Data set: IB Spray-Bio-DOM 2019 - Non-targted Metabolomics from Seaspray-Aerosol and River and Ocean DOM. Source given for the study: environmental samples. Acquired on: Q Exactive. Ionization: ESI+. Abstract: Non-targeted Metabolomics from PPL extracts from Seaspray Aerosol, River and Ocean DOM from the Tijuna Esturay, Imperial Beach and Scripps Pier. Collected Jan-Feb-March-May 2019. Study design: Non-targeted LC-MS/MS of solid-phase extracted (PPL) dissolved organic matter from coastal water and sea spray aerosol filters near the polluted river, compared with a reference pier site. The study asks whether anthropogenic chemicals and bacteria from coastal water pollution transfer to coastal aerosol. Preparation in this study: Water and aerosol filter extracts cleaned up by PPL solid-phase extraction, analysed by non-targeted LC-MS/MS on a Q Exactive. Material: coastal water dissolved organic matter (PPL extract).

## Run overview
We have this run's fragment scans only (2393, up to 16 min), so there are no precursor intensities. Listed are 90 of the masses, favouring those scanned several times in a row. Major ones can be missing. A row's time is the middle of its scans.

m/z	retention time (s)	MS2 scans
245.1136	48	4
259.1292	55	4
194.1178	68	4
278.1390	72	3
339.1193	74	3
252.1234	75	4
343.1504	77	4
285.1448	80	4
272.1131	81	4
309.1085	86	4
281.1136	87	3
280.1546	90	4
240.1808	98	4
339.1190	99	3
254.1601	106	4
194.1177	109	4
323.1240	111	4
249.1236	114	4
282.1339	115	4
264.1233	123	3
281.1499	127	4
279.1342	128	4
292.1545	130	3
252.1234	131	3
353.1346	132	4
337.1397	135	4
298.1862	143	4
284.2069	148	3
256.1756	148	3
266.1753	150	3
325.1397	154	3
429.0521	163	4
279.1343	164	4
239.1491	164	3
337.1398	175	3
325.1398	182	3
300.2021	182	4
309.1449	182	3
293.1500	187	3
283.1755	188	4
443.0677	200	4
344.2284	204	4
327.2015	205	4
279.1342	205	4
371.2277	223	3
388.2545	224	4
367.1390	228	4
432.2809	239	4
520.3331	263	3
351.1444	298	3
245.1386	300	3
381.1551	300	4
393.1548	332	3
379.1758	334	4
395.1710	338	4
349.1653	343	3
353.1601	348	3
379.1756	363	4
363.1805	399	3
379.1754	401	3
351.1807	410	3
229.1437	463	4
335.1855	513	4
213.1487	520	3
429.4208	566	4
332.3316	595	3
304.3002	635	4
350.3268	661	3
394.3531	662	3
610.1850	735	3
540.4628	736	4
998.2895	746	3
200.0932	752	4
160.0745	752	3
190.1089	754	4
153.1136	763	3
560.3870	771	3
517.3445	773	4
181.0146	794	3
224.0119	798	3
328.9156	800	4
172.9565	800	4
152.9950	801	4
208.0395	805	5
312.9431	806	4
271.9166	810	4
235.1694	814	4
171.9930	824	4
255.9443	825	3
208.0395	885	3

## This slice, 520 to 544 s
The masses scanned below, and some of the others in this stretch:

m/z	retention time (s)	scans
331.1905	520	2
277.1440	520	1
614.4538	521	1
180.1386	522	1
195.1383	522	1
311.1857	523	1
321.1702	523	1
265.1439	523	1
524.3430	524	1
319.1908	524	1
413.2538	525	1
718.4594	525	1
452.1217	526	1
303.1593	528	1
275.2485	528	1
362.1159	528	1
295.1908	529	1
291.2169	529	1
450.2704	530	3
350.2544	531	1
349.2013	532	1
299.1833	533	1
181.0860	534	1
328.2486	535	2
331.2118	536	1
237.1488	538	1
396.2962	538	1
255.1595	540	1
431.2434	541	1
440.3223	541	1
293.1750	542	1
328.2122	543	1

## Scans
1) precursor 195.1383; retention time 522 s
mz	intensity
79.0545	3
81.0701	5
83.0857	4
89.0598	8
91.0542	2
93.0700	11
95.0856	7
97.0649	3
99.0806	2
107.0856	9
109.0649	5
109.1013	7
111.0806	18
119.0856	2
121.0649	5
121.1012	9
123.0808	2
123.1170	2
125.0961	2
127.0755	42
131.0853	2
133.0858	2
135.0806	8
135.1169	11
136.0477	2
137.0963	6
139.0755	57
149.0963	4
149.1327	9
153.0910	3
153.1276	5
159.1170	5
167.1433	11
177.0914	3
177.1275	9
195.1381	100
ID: Composition C12H19O2+; not identified further.
Fragment ions:
m/z 79.0545 C6H7+
m/z 81.0701 C6H9+
m/z 83.0857 C6H11+
m/z 93.0700 C7H9+
m/z 95.0856 C7H11+
m/z 97.0649 C6H9O+ (C6H10O lost)
m/z 107.0856 C8H11+ (C4H8O2 lost)
m/z 109.0649 C7H9O+ (C5H10O lost)
m/z 109.1013 C8H13+ (C4H6O2 lost)
m/z 111.0806 C7H11O+ (C5H8O lost)
m/z 119.0856 C9H11+ (C3H8O2 lost)
m/z 121.0649 C8H9O+ (C4H10O lost)
m/z 121.1012 C9H13+ (C3H6O2 lost)
m/z 125.0961 C8H13O+ (C4H6O lost)
m/z 127.0755 C7H11O2+ (C5H8 lost)
m/z 135.0806 C9H11O+ (C3H8O lost)
m/z 135.1169 C10H15+ (C2H4O2 lost)
m/z 137.0963 C9H13O+ (C3H6O lost)
m/z 139.0755 C8H11O2+ (C4H8 lost)
m/z 149.0963 C10H13O+ (C2H6O lost)
m/z 149.1327 C11H17+ (CH2O2 lost)
m/z 153.0910 C9H13O2+ (C3H6 lost)
m/z 153.1276 C10H17O+ (C2H2O lost)
m/z 159.1170 C12H15+ (2 H2O lost)
m/z 167.1433 C11H19O+ (CO lost)
m/z 177.1275 C12H17O+ (H2O lost)
m/z 195.1381 C12H19O2+ precursor

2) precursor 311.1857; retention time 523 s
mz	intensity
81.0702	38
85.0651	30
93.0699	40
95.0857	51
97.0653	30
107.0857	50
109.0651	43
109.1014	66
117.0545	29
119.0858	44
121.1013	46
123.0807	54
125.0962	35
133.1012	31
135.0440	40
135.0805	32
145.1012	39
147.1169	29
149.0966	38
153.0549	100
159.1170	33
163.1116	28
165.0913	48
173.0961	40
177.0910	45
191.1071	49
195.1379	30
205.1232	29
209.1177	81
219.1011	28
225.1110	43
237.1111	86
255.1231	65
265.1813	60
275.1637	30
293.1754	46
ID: Composition C17H27O5+; not identified further.
Fragment ions:
m/z 81.0702 C6H9+
m/z 85.0651 C5H9O+
m/z 93.0699 C7H9+
m/z 95.0857 C7H11+
m/z 97.0653 C6H9O+
m/z 107.0857 C8H11+
m/z 109.0651 C7H9O+
m/z 109.1014 C8H13+
m/z 117.0545 C5H9O3+
m/z 119.0858 C9H11+
m/z 121.1013 C9H13+
m/z 123.0807 C8H11O+
m/z 125.0962 C8H13O+
m/z 133.1012 C10H13+
m/z 135.0440 C8H7O2+
m/z 135.0805 C9H11O+
m/z 145.1012 C11H13+
m/z 147.1169 C11H15+
m/z 149.0966 C10H13O+
m/z 153.0549 C8H9O3+
m/z 159.1170 C12H15+
m/z 163.1116 C11H15O+
m/z 165.0913 C10H13O2+
m/z 177.0910 C11H13O2+
m/z 191.1071 C12H15O2+
m/z 195.1379 C12H19O2+
m/z 205.1232 C13H17O2+
m/z 209.1177 C12H17O3+
m/z 255.1231 C13H19O5+ (C4H8 lost)
m/z 275.1637 C17H23O3+ (2 H2O lost)
m/z 293.1754 C17H25O4+ (H2O lost)
Possible structures for C17H26O5 [M+H]+ (probability):
CC1CCC2(C)C(C)C(=O)OC3OC4(C)CCC1(C)C32OO4: 0.06
CCCC1C(=O)C2(C)OOC34C(CCOC3O2)CCC(C)C14: 0.05
CC(C)CC12CCC3C(C)CCC4CC(=O)OC(O1)C43OO2: 0.05
other: 0.84

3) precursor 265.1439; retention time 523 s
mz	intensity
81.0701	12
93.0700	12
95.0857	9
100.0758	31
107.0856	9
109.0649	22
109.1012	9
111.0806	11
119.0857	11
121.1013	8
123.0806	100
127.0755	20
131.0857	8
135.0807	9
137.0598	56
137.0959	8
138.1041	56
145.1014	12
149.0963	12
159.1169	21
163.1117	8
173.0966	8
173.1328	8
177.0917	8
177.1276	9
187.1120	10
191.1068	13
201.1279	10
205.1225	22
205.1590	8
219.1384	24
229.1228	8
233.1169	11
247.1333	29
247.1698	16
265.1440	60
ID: Composition C15H21O4+; not identified further.
Fragment ions:
m/z 81.0701 C6H9+
m/z 93.0700 C7H9+
m/z 95.0857 C7H11+
m/z 107.0856 C8H11+
m/z 109.0649 C7H9O+
m/z 109.1012 C8H13+
m/z 111.0806 C7H11O+
m/z 119.0857 C9H11+
m/z 121.1013 C9H13+
m/z 123.0806 C8H11O+
m/z 127.0755 C7H11O2+
m/z 131.0857 C10H11+
m/z 135.0807 C9H11O+
m/z 137.0598 C8H9O2+
m/z 137.0959 C9H13O+
m/z 145.1014 C11H13+
m/z 149.0963 C10H13O+
m/z 159.1169 C12H15+
m/z 163.1117 C11H15O+
m/z 173.0966 C12H13O+ (C3H8O3 lost)
m/z 173.1328 C13H17+ (C2H4O4 lost)
m/z 177.0917 C11H13O2+ (C4H8O2 lost)
m/z 177.1276 C12H17O+ (C3H4O3 lost)
m/z 187.1120 C13H15O+ (C2H6O3 lost)
m/z 191.1068 C12H15O2+ (C3H6O2 lost)
m/z 201.1279 C14H17O+ (CH2O2 + H2O lost)
m/z 205.1225 C13H17O2+ (C2H4O2 lost)
m/z 219.1384 C14H19O2+ (CH2O2 lost)
m/z 229.1228 C15H17O2+ (2 H2O lost)
m/z 233.1169 C14H17O3+ (CH4O lost)
m/z 247.1333 C15H19O3+ (H2O lost)
m/z 265.1440 C15H21O4+ precursor

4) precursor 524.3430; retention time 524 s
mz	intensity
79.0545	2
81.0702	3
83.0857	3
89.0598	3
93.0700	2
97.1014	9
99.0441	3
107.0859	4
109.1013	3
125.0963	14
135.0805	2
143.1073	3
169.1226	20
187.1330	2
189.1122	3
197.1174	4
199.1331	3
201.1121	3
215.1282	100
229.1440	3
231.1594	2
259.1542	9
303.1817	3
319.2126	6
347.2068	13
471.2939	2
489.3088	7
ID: Ranked ion formulas (unconfirmed): C25H50NO10+, score 0.77. Top candidate: [M+NH4]+ of C25H46O10. If C25H50NO10+: fragment formulas: 347.2068 C17H31O7+, 319.2126 C16H31O6+, 259.1542 C13H23O5+, 215.1282 C11H19O4+, 197.1174 C11H17O3+, 169.1226 C10H17O2+, 125.0963 C8H13O+, 97.1014 C7H13+.

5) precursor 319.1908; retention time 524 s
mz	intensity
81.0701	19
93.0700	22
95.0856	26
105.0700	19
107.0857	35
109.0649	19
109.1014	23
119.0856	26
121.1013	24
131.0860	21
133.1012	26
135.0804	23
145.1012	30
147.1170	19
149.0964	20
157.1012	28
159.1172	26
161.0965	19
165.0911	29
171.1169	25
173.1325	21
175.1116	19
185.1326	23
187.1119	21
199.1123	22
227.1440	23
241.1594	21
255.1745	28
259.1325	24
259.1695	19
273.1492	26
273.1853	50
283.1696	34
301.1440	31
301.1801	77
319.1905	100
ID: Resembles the [M+H]+ spectrum of parthenolide (C=C1C(=O)OC2C1CCC(C)=CCCC1(C)OC21, m/z 249.1485); the precursor differs by +C4H6O. Ion C19H27O4+, neutral C19H26O4. The link is tentative.
Fragment ions:
m/z 81.0701 C6H9+
m/z 93.0700 C7H9+
m/z 95.0856 C7H11+
m/z 105.0700 C8H9+
m/z 107.0857 C8H11+
m/z 109.0649 C7H9O+
m/z 109.1014 C8H13+
m/z 119.0856 C9H11+
m/z 121.1013 C9H13+
m/z 131.0860 C10H11+
m/z 133.1012 C10H13+
m/z 145.1012 C11H13+
m/z 147.1170 C11H15+
m/z 149.0964 C10H13O+
m/z 157.1012 C12H13+
m/z 159.1172 C12H15+
m/z 161.0965 C11H13O+
m/z 171.1169 C13H15+
m/z 175.1116 C12H15O+
m/z 185.1326 C14H17+
m/z 187.1119 C13H15O+
m/z 199.1123 C14H15O+
m/z 227.1440 C16H19O+ (C3H8O3 lost)
m/z 241.1594 C17H21O+ (C2H6O3 lost)
m/z 255.1745 C18H23O+ (CH2O2 + H2O lost)
m/z 259.1325 C16H19O3+ (C3H8O lost)
m/z 259.1695 C17H23O2+ (C2H4O2 lost)
m/z 273.1492 C17H21O3+ (C2H6O lost)
m/z 273.1853 C18H25O2+ (CH2O2 lost)
m/z 283.1696 C19H23O2+ (2 H2O lost)
m/z 301.1801 C19H25O3+ (H2O lost)
m/z 319.1905 C19H27O4+ precursor

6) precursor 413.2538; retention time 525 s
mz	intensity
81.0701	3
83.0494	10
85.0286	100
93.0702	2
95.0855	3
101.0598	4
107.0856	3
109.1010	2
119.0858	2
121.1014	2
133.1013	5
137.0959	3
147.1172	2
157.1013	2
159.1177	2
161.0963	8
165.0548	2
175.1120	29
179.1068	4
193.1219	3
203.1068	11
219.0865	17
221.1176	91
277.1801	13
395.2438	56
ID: Ion formula probably C22H37O7+.
Fragment ions:
m/z 83.0494 C5H7O+
m/z 85.0286 C4H5O2+
m/z 133.1013 C10H13+
m/z 161.0963 C11H13O+
m/z 175.1120 C12H15O+
m/z 203.1068 C13H15O2+
m/z 219.0865 C9H15O6+
m/z 221.1176 C13H17O3+
m/z 277.1801 C17H25O3+
m/z 395.2438 C22H35O6+ (H2O lost)

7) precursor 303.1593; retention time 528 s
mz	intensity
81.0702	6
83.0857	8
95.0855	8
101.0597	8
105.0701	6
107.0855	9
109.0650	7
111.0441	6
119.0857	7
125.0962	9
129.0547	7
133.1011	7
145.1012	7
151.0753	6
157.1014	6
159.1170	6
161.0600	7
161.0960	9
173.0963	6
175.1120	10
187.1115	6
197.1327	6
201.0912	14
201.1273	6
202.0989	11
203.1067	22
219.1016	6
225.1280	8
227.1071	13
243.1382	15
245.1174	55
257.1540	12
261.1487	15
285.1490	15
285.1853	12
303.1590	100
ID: Composition C18H23O4+; not identified further.
Fragment ions:
m/z 81.0702 C6H9+
m/z 83.0857 C6H11+
m/z 95.0855 C7H11+
m/z 101.0597 C5H9O2+
m/z 105.0701 C8H9+
m/z 107.0855 C8H11+
m/z 109.0650 C7H9O+
m/z 111.0441 C6H7O2+
m/z 119.0857 C9H11+
m/z 125.0962 C8H13O+
m/z 129.0547 C6H9O3+
m/z 133.1011 C10H13+
m/z 145.1012 C11H13+
m/z 151.0753 C9H11O2+
m/z 157.1014 C12H13+
m/z 159.1170 C12H15+
m/z 161.0600 C10H9O2+
m/z 161.0960 C11H13O+
m/z 173.0963 C12H13O+
m/z 175.1120 C12H15O+
m/z 187.1115 C13H15O+
m/z 197.1327 C15H17+
m/z 201.0912 C13H13O2+
m/z 201.1273 C14H17O+
m/z 202.0989 C13H14O2+•
m/z 203.1067 C13H15O2+
m/z 219.1016 C13H15O3+ (C5H8O lost)
m/z 225.1280 C16H17O+ (C2H6O3 lost)
m/z 227.1071 C15H15O2+ (C3H8O2 lost)
m/z 243.1382 C16H19O2+ (C2H4O2 lost)
m/z 245.1174 C15H17O3+ (C3H6O lost)
m/z 257.1540 C17H21O2+ (CH2O2 lost)
m/z 261.1487 C16H21O3+ (C2H2O lost)
m/z 285.1490 C18H21O3+ (H2O lost)
m/z 303.1590 C18H23O4+ precursor

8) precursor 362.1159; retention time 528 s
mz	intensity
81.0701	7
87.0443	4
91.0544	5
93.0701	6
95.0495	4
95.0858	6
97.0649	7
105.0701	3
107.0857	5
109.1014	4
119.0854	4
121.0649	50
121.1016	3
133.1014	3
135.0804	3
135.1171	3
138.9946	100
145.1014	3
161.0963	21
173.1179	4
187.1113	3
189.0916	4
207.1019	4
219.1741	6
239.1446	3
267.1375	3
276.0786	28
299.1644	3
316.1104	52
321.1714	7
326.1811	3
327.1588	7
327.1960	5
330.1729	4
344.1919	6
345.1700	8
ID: Formula C19H20ClNO4, ion [M+H]+. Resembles bezafibrate (CC(C)(Oc1ccc(CCNC(=O)c2ccc(Cl)cc2)cc1)C(=O)O) but not peak for peak; possibly an isomer. Compound class: Benzenoids / Benzene and substituted derivatives.
Fragment ions:
m/z 87.0443 C4H7O2+
m/z 121.0649 C8H9O+
m/z 138.9946 C7H4ClO+
m/z 161.0963 C11H13O+
m/z 207.1019 C12H15O3+
m/z 276.0786 C15H15ClNO2+ (C4H6O2 lost)
m/z 316.1104 C18H19ClNO2+ (CH2O2 lost)

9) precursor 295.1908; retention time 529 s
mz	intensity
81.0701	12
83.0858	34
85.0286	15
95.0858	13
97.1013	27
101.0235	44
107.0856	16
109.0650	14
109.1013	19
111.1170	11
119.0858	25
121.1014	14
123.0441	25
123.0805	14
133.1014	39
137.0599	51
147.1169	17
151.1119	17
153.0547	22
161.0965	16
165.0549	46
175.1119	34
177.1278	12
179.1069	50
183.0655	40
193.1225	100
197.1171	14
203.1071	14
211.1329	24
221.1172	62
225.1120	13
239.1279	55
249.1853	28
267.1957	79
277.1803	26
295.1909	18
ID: Composition C17H27O4+; not identified further.
Fragment ions:
m/z 81.0701 C6H9+
m/z 83.0858 C6H11+
m/z 85.0286 C4H5O2+
m/z 95.0858 C7H11+
m/z 97.1013 C7H13+
m/z 101.0235 C4H5O3+
m/z 107.0856 C8H11+
m/z 109.0650 C7H9O+
m/z 109.1013 C8H13+
m/z 111.1170 C8H15+
m/z 119.0858 C9H11+
m/z 121.1014 C9H13+
m/z 123.0441 C7H7O2+
m/z 123.0805 C8H11O+
m/z 133.1014 C10H13+
m/z 137.0599 C8H9O2+
m/z 147.1169 C11H15+
m/z 151.1119 C10H15O+
m/z 153.0547 C8H9O3+
m/z 161.0965 C11H13O+
m/z 165.0549 C9H9O3+
m/z 175.1119 C12H15O+
m/z 177.1278 C12H17O+
m/z 179.1069 C11H15O2+
m/z 183.0655 C9H11O4+
m/z 193.1225 C12H17O2+
m/z 197.1171 C11H17O3+ (C6H10O lost)
m/z 211.1329 C12H19O3+ (C5H8O lost)
m/z 221.1172 C13H17O3+ (C4H10O lost)
m/z 225.1120 C12H17O4+ (C5H10 lost)
m/z 239.1279 C13H19O4+ (C4H8 lost)
m/z 249.1853 C16H25O2+ (CH2O2 lost)
m/z 267.1957 C16H27O3+ (CO lost)
m/z 277.1803 C17H25O3+ (H2O lost)
m/z 295.1909 C17H27O4+ precursor

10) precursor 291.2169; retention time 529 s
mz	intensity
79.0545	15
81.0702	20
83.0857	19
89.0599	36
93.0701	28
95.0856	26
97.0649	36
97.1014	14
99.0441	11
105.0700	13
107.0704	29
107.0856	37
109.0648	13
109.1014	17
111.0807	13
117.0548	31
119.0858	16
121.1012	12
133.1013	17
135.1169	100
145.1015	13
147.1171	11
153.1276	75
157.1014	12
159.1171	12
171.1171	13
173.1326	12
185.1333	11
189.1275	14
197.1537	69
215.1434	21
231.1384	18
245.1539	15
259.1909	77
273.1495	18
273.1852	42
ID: Likely formula C15H30O5 ([M+H]+, ion C15H31O5+). Likely class: Fatty Acyls.
Fragment ions:
m/z 79.0545 C6H7+
m/z 81.0702 C6H9+
m/z 83.0857 C6H11+
m/z 89.0599 C4H9O2+
m/z 93.0701 C7H9+
m/z 95.0856 C7H11+
m/z 97.0649 C6H9O+
m/z 97.1014 C7H13+
m/z 99.0441 C5H7O2+
m/z 105.0700 C8H9+
m/z 107.0704 C4H11O3+
m/z 107.0856 C8H11+
m/z 109.0648 C7H9O+
m/z 109.1014 C8H13+
m/z 111.0807 C7H11O+
m/z 117.0548 C5H9O3+
m/z 119.0858 C9H11+
m/z 121.1012 C9H13+
m/z 133.1013 C10H13+
m/z 135.1169 C10H15+
m/z 145.1015 C11H13+
m/z 147.1171 C11H15+
m/z 153.1276 C10H17O+
m/z 157.1014 C12H13+
m/z 159.1171 C12H15+
m/z 173.1326 C13H17+
m/z 189.1275 C13H17O+
m/z 197.1537 C12H21O2+
m/z 259.1909 C14H27O4+ (CH4O lost)

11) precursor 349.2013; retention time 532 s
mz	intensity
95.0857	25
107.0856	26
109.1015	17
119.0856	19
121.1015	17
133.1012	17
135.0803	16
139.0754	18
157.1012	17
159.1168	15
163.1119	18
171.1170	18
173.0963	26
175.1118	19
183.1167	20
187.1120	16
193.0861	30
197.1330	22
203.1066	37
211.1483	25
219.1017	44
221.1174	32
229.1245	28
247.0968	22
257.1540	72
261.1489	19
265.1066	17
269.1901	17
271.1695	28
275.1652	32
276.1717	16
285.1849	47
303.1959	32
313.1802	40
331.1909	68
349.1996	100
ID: Likely formula C20H28O5 ([M+H]+, ion C20H29O5+).
Fragment ions:
m/z 95.0857 C7H11+
m/z 107.0856 C8H11+
m/z 109.1015 C8H13+
m/z 119.0856 C9H11+
m/z 121.1015 C9H13+
m/z 133.1012 C10H13+
m/z 135.0803 C9H11O+
m/z 139.0754 C8H11O2+
m/z 157.1012 C12H13+
m/z 159.1168 C12H15+
m/z 163.1119 C11H15O+
m/z 171.1170 C13H15+
m/z 173.0963 C12H13O+
m/z 175.1118 C12H15O+
m/z 183.1167 C14H15+
m/z 187.1120 C13H15O+
m/z 193.0861 C11H13O3+
m/z 197.1330 C15H17+
m/z 203.1066 C13H15O2+
m/z 211.1483 C16H19+
m/z 219.1017 C13H15O3+
m/z 221.1174 C13H17O3+
m/z 247.0968 C14H15O4+
m/z 257.1540 C17H21O2+ (C3H8O3 lost)
m/z 261.1489 C16H21O3+ (C4H8O2 lost)
m/z 265.1066 C14H17O5+ (C6H12 lost)
m/z 269.1901 C19H25O+ (CH4O4 lost)
m/z 271.1695 C18H23O2+ (C2H6O3 lost)
m/z 275.1652 C17H23O3+ (C3H6O2 lost)
m/z 276.1717 C17H24O3+•
m/z 285.1849 C19H25O2+ (CH2O2 + H2O lost)
m/z 303.1959 C19H27O3+ (CH2O2 lost)
m/z 313.1802 C20H25O3+ (2 H2O lost)
m/z 331.1909 C20H27O4+ (H2O lost)
m/z 349.1996 C20H29O5+ precursor

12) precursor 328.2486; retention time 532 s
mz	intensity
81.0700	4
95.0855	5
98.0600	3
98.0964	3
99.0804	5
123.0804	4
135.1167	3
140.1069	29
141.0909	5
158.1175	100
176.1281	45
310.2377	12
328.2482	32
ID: Level 2: C18H33NO4 | [M+H]+ | CC(C)CC1NC(=O)CCCCCCCC(C)OC(=O)CC1O.
Fragment ions:
m/z 123.0804 C8H11O+
m/z 135.1167 C10H15+
m/z 140.1069 C8H14NO+
m/z 158.1175 C8H16NO2+
m/z 176.1281 C8H18NO3+
m/z 310.2377 C18H32NO3+ (H2O lost)
m/z 328.2482 C18H34NO4+ precursor

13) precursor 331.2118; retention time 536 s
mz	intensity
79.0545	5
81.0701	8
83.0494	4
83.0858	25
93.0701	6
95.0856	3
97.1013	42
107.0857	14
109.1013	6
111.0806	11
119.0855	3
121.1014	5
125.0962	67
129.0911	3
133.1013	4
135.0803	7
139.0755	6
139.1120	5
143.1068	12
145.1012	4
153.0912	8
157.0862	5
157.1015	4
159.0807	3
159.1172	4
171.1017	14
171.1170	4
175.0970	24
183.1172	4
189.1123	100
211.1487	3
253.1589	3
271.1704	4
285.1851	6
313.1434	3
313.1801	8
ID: Likely formula C17H30O6 ([M+H]+, ion C17H31O6+).
Fragment ions:
m/z 79.0545 C6H7+
m/z 81.0701 C6H9+
m/z 83.0494 C5H7O+
m/z 83.0858 C6H11+
m/z 93.0701 C7H9+
m/z 97.1013 C7H13+
m/z 107.0857 C8H11+
m/z 109.1013 C8H13+
m/z 111.0806 C7H11O+
m/z 121.1014 C9H13+
m/z 125.0962 C8H13O+
m/z 135.0803 C9H11O+
m/z 139.0755 C8H11O2+
m/z 139.1120 C9H15O+
m/z 143.1068 C8H15O2+
m/z 153.0912 C9H13O2+
m/z 157.0862 C8H13O3+
m/z 171.1017 C9H15O3+
m/z 175.0970 C8H15O4+
m/z 189.1123 C9H17O4+

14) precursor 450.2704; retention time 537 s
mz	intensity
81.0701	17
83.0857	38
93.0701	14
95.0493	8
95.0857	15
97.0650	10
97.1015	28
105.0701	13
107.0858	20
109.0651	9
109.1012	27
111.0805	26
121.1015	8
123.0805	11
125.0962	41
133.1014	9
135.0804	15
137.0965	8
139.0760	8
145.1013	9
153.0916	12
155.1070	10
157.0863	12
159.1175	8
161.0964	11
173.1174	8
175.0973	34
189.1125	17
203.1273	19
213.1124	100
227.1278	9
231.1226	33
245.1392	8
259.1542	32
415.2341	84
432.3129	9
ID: Likely formula C21H36O9 ([M+NH4]+, ion C21H40NO9+).
Fragment ions:
m/z 81.0701 C6H9+
m/z 83.0857 C6H11+
m/z 93.0701 C7H9+
m/z 95.0493 C6H7O+
m/z 95.0857 C7H11+
m/z 97.0650 C6H9O+
m/z 97.1015 C7H13+
m/z 105.0701 C8H9+
m/z 107.0858 C8H11+
m/z 109.0651 C7H9O+
m/z 109.1012 C8H13+
m/z 111.0805 C7H11O+
m/z 121.1015 C9H13+
m/z 123.0805 C8H11O+
m/z 125.0962 C8H13O+
m/z 133.1014 C10H13+
m/z 135.0804 C9H11O+
m/z 137.0965 C9H13O+
m/z 139.0760 C8H11O2+
m/z 145.1013 C11H13+
m/z 153.0916 C9H13O2+
m/z 155.1070 C9H15O2+
m/z 157.0863 C8H13O3+
m/z 159.1175 C12H15+
m/z 161.0964 C11H13O+
m/z 173.1174 C9H17O3+
m/z 175.0973 C8H15O4+
m/z 189.1125 C9H17O4+
m/z 203.1273 C10H19O4+
m/z 213.1124 C11H17O4+
m/z 227.1278 C12H19O4+
m/z 231.1226 C11H19O5+
m/z 245.1392 C12H21O5+
m/z 259.1542 C13H23O5+
m/z 415.2341 C21H35O8+ (H2O + NH3 lost)

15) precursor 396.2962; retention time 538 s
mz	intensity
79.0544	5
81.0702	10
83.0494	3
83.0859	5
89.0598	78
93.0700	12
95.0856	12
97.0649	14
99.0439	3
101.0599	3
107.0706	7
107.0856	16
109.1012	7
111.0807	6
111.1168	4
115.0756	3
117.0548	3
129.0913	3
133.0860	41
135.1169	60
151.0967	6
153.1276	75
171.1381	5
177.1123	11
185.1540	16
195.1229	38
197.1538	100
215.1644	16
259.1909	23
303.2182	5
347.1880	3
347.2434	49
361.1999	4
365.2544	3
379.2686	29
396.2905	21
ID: Likely formula C19H38O7 ([M+NH4]+, ion C19H42NO7+). Likely class: Fatty Acyls.
Fragment ions:
m/z 79.0544 C6H7+
m/z 81.0702 C6H9+
m/z 83.0859 C6H11+
m/z 89.0598 C4H9O2+
m/z 93.0700 C7H9+
m/z 95.0856 C7H11+
m/z 97.0649 C6H9O+
m/z 107.0706 C4H11O3+
m/z 107.0856 C8H11+
m/z 109.1012 C8H13+
m/z 111.0807 C7H11O+
m/z 111.1168 C8H15+
m/z 133.0860 C6H13O3+
m/z 135.1169 C10H15+
m/z 151.0967 C6H15O4+
m/z 153.1276 C10H17O+
m/z 171.1381 C10H19O2+
m/z 177.1123 C8H17O4+
m/z 185.1540 C11H21O2+
m/z 195.1229 C8H19O5+
m/z 197.1538 C12H21O2+
m/z 215.1644 C12H23O3+
m/z 347.2434 C18H35O6+
m/z 379.2686 C19H39O7+ (NH3 lost)
Possible structures for C19H38O7 [M+NH4]+ (probability):
COC(=O)CCCCCCCCCOCCOCCOCCOCCO (in silico): 0.10
other: 0.90

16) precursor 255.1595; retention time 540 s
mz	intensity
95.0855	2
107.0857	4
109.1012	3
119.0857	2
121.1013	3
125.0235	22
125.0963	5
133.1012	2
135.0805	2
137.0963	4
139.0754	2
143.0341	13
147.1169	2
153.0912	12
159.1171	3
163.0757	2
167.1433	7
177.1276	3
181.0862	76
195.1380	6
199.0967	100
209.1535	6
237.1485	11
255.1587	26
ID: Composition C14H23O4+; not identified further.
Fragment ions:
m/z 125.0235 C6H5O3+
m/z 125.0963 C8H13O+
m/z 143.0341 C6H7O4+
m/z 153.0912 C9H13O2+
m/z 167.1433 C11H19O+ (C3H4O3 lost)
m/z 181.0862 C10H13O3+ (C4H10O lost)
m/z 195.1380 C12H19O2+ (C2H4O2 lost)
m/z 199.0967 C10H15O4+ (C4H8 lost)
m/z 209.1535 C13H21O2+ (CH2O2 lost)
m/z 237.1485 C14H21O3+ (H2O lost)
m/z 255.1587 C14H23O4+ precursor

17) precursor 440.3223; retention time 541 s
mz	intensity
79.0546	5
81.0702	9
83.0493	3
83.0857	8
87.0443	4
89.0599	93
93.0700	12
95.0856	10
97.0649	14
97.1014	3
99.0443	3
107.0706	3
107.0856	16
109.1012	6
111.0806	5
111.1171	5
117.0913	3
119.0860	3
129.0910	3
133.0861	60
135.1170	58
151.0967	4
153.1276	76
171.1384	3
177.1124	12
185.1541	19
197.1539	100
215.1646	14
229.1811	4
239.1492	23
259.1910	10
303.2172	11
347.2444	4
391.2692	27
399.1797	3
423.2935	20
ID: Likely formula C21H42O8 ([M+NH4]+, ion C21H46NO8+).
Fragment ions:
m/z 79.0546 C6H7+
m/z 81.0702 C6H9+
m/z 83.0857 C6H11+
m/z 89.0599 C4H9O2+
m/z 93.0700 C7H9+
m/z 95.0856 C7H11+
m/z 97.0649 C6H9O+
m/z 107.0856 C8H11+
m/z 109.1012 C8H13+
m/z 111.0806 C7H11O+
m/z 111.1171 C8H15+
m/z 133.0861 C6H13O3+
m/z 135.1170 C10H15+
m/z 153.1276 C10H17O+
m/z 177.1124 C8H17O4+
m/z 185.1541 C11H21O2+
m/z 197.1539 C12H21O2+
m/z 215.1646 C12H23O3+
m/z 239.1492 C10H23O6+
m/z 391.2692 C20H39O7+

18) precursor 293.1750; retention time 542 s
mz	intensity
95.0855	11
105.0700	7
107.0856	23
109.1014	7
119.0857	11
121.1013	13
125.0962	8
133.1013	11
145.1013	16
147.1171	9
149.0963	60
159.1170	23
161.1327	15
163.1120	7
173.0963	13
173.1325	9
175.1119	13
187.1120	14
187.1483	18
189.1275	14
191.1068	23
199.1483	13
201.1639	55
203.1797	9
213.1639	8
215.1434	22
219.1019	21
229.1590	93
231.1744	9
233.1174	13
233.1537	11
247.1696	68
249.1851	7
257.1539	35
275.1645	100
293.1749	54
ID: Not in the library, but it fragments like parthenolide (C=C1C(=O)OC2C1CCC(C)=CCCC1(C)OC21) offset by +44.0262 = +C2H4O. So [M+H]+ of C17H24O4. Treat the relationship as a lead only.
Fragment ions:
m/z 95.0855 C7H11+
m/z 105.0700 C8H9+
m/z 107.0856 C8H11+
m/z 109.1014 C8H13+
m/z 119.0857 C9H11+
m/z 121.1013 C9H13+
m/z 125.0962 C8H13O+
m/z 133.1013 C10H13+
m/z 145.1013 C11H13+
m/z 147.1171 C11H15+
m/z 149.0963 C10H13O+
m/z 159.1170 C12H15+
m/z 161.1327 C12H17+
m/z 163.1120 C11H15O+
m/z 173.0963 C12H13O+
m/z 175.1119 C12H15O+
m/z 187.1120 C13H15O+
m/z 187.1483 C14H19+
m/z 189.1275 C13H17O+
m/z 191.1068 C12H15O2+
m/z 215.1434 C15H19O+ (C2H6O3 lost)
m/z 219.1019 C13H15O3+ (C4H10O lost)
m/z 229.1590 C16H21O+ (CH2O2 + H2O lost)
m/z 231.1744 C16H23O+ (CH2O3 lost)
m/z 233.1174 C14H17O3+ (C3H8O lost)
m/z 233.1537 C15H21O2+ (C2H4O2 lost)
m/z 247.1696 C16H23O2+ (CH2O2 lost)
m/z 257.1539 C17H21O2+ (2 H2O lost)
m/z 275.1645 C17H23O3+ (H2O lost)
m/z 293.1749 C17H25O4+ precursor

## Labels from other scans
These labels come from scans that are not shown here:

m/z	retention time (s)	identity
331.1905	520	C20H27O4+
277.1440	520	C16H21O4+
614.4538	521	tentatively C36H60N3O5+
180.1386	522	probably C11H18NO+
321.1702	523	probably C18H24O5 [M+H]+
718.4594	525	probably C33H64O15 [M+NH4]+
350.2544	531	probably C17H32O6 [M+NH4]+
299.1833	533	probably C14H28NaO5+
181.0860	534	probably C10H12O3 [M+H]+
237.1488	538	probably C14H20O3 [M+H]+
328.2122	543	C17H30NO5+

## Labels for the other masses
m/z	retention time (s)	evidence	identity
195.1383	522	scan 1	C12H19O2+
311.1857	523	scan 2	C17H27O5+
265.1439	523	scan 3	C15H21O4+
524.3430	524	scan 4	unlabelled
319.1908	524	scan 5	probably C19H26O4 [M+H]+
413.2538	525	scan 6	tentatively C22H37O7+
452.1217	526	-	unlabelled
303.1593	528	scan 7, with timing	probably [M+H-H2O]+ of the molecule that gives 321.1702 (C18H24O5)
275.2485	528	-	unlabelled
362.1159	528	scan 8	tentatively bezafibrate or an isomer, C19H20ClNO4 [M+H]+
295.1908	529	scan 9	C17H27O4+
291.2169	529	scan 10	probably C15H30O5 [M+H]+
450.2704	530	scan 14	probably C21H36O9 [M+NH4]+
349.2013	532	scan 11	probably C20H28O5 [M+H]+
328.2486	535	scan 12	putatively CC(C)CC1NC(=O)CCCCCCCC(C)OC(=O)CC1O, C18H33NO4 [M+H]+
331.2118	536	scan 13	probably C17H30O6 [M+H]+
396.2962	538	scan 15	probably C19H38O7 [M+NH4]+
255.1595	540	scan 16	C14H23O4+
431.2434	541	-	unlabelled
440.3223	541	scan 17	probably C21H42O8 [M+NH4]+
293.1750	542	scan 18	probably C17H24O4 [M+H]+

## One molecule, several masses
- At 523 s, 2 masses probably come from one molecule, C18H24O5: 321.1702 [M+H]+ and 303.1593 [M+H-H2O]+.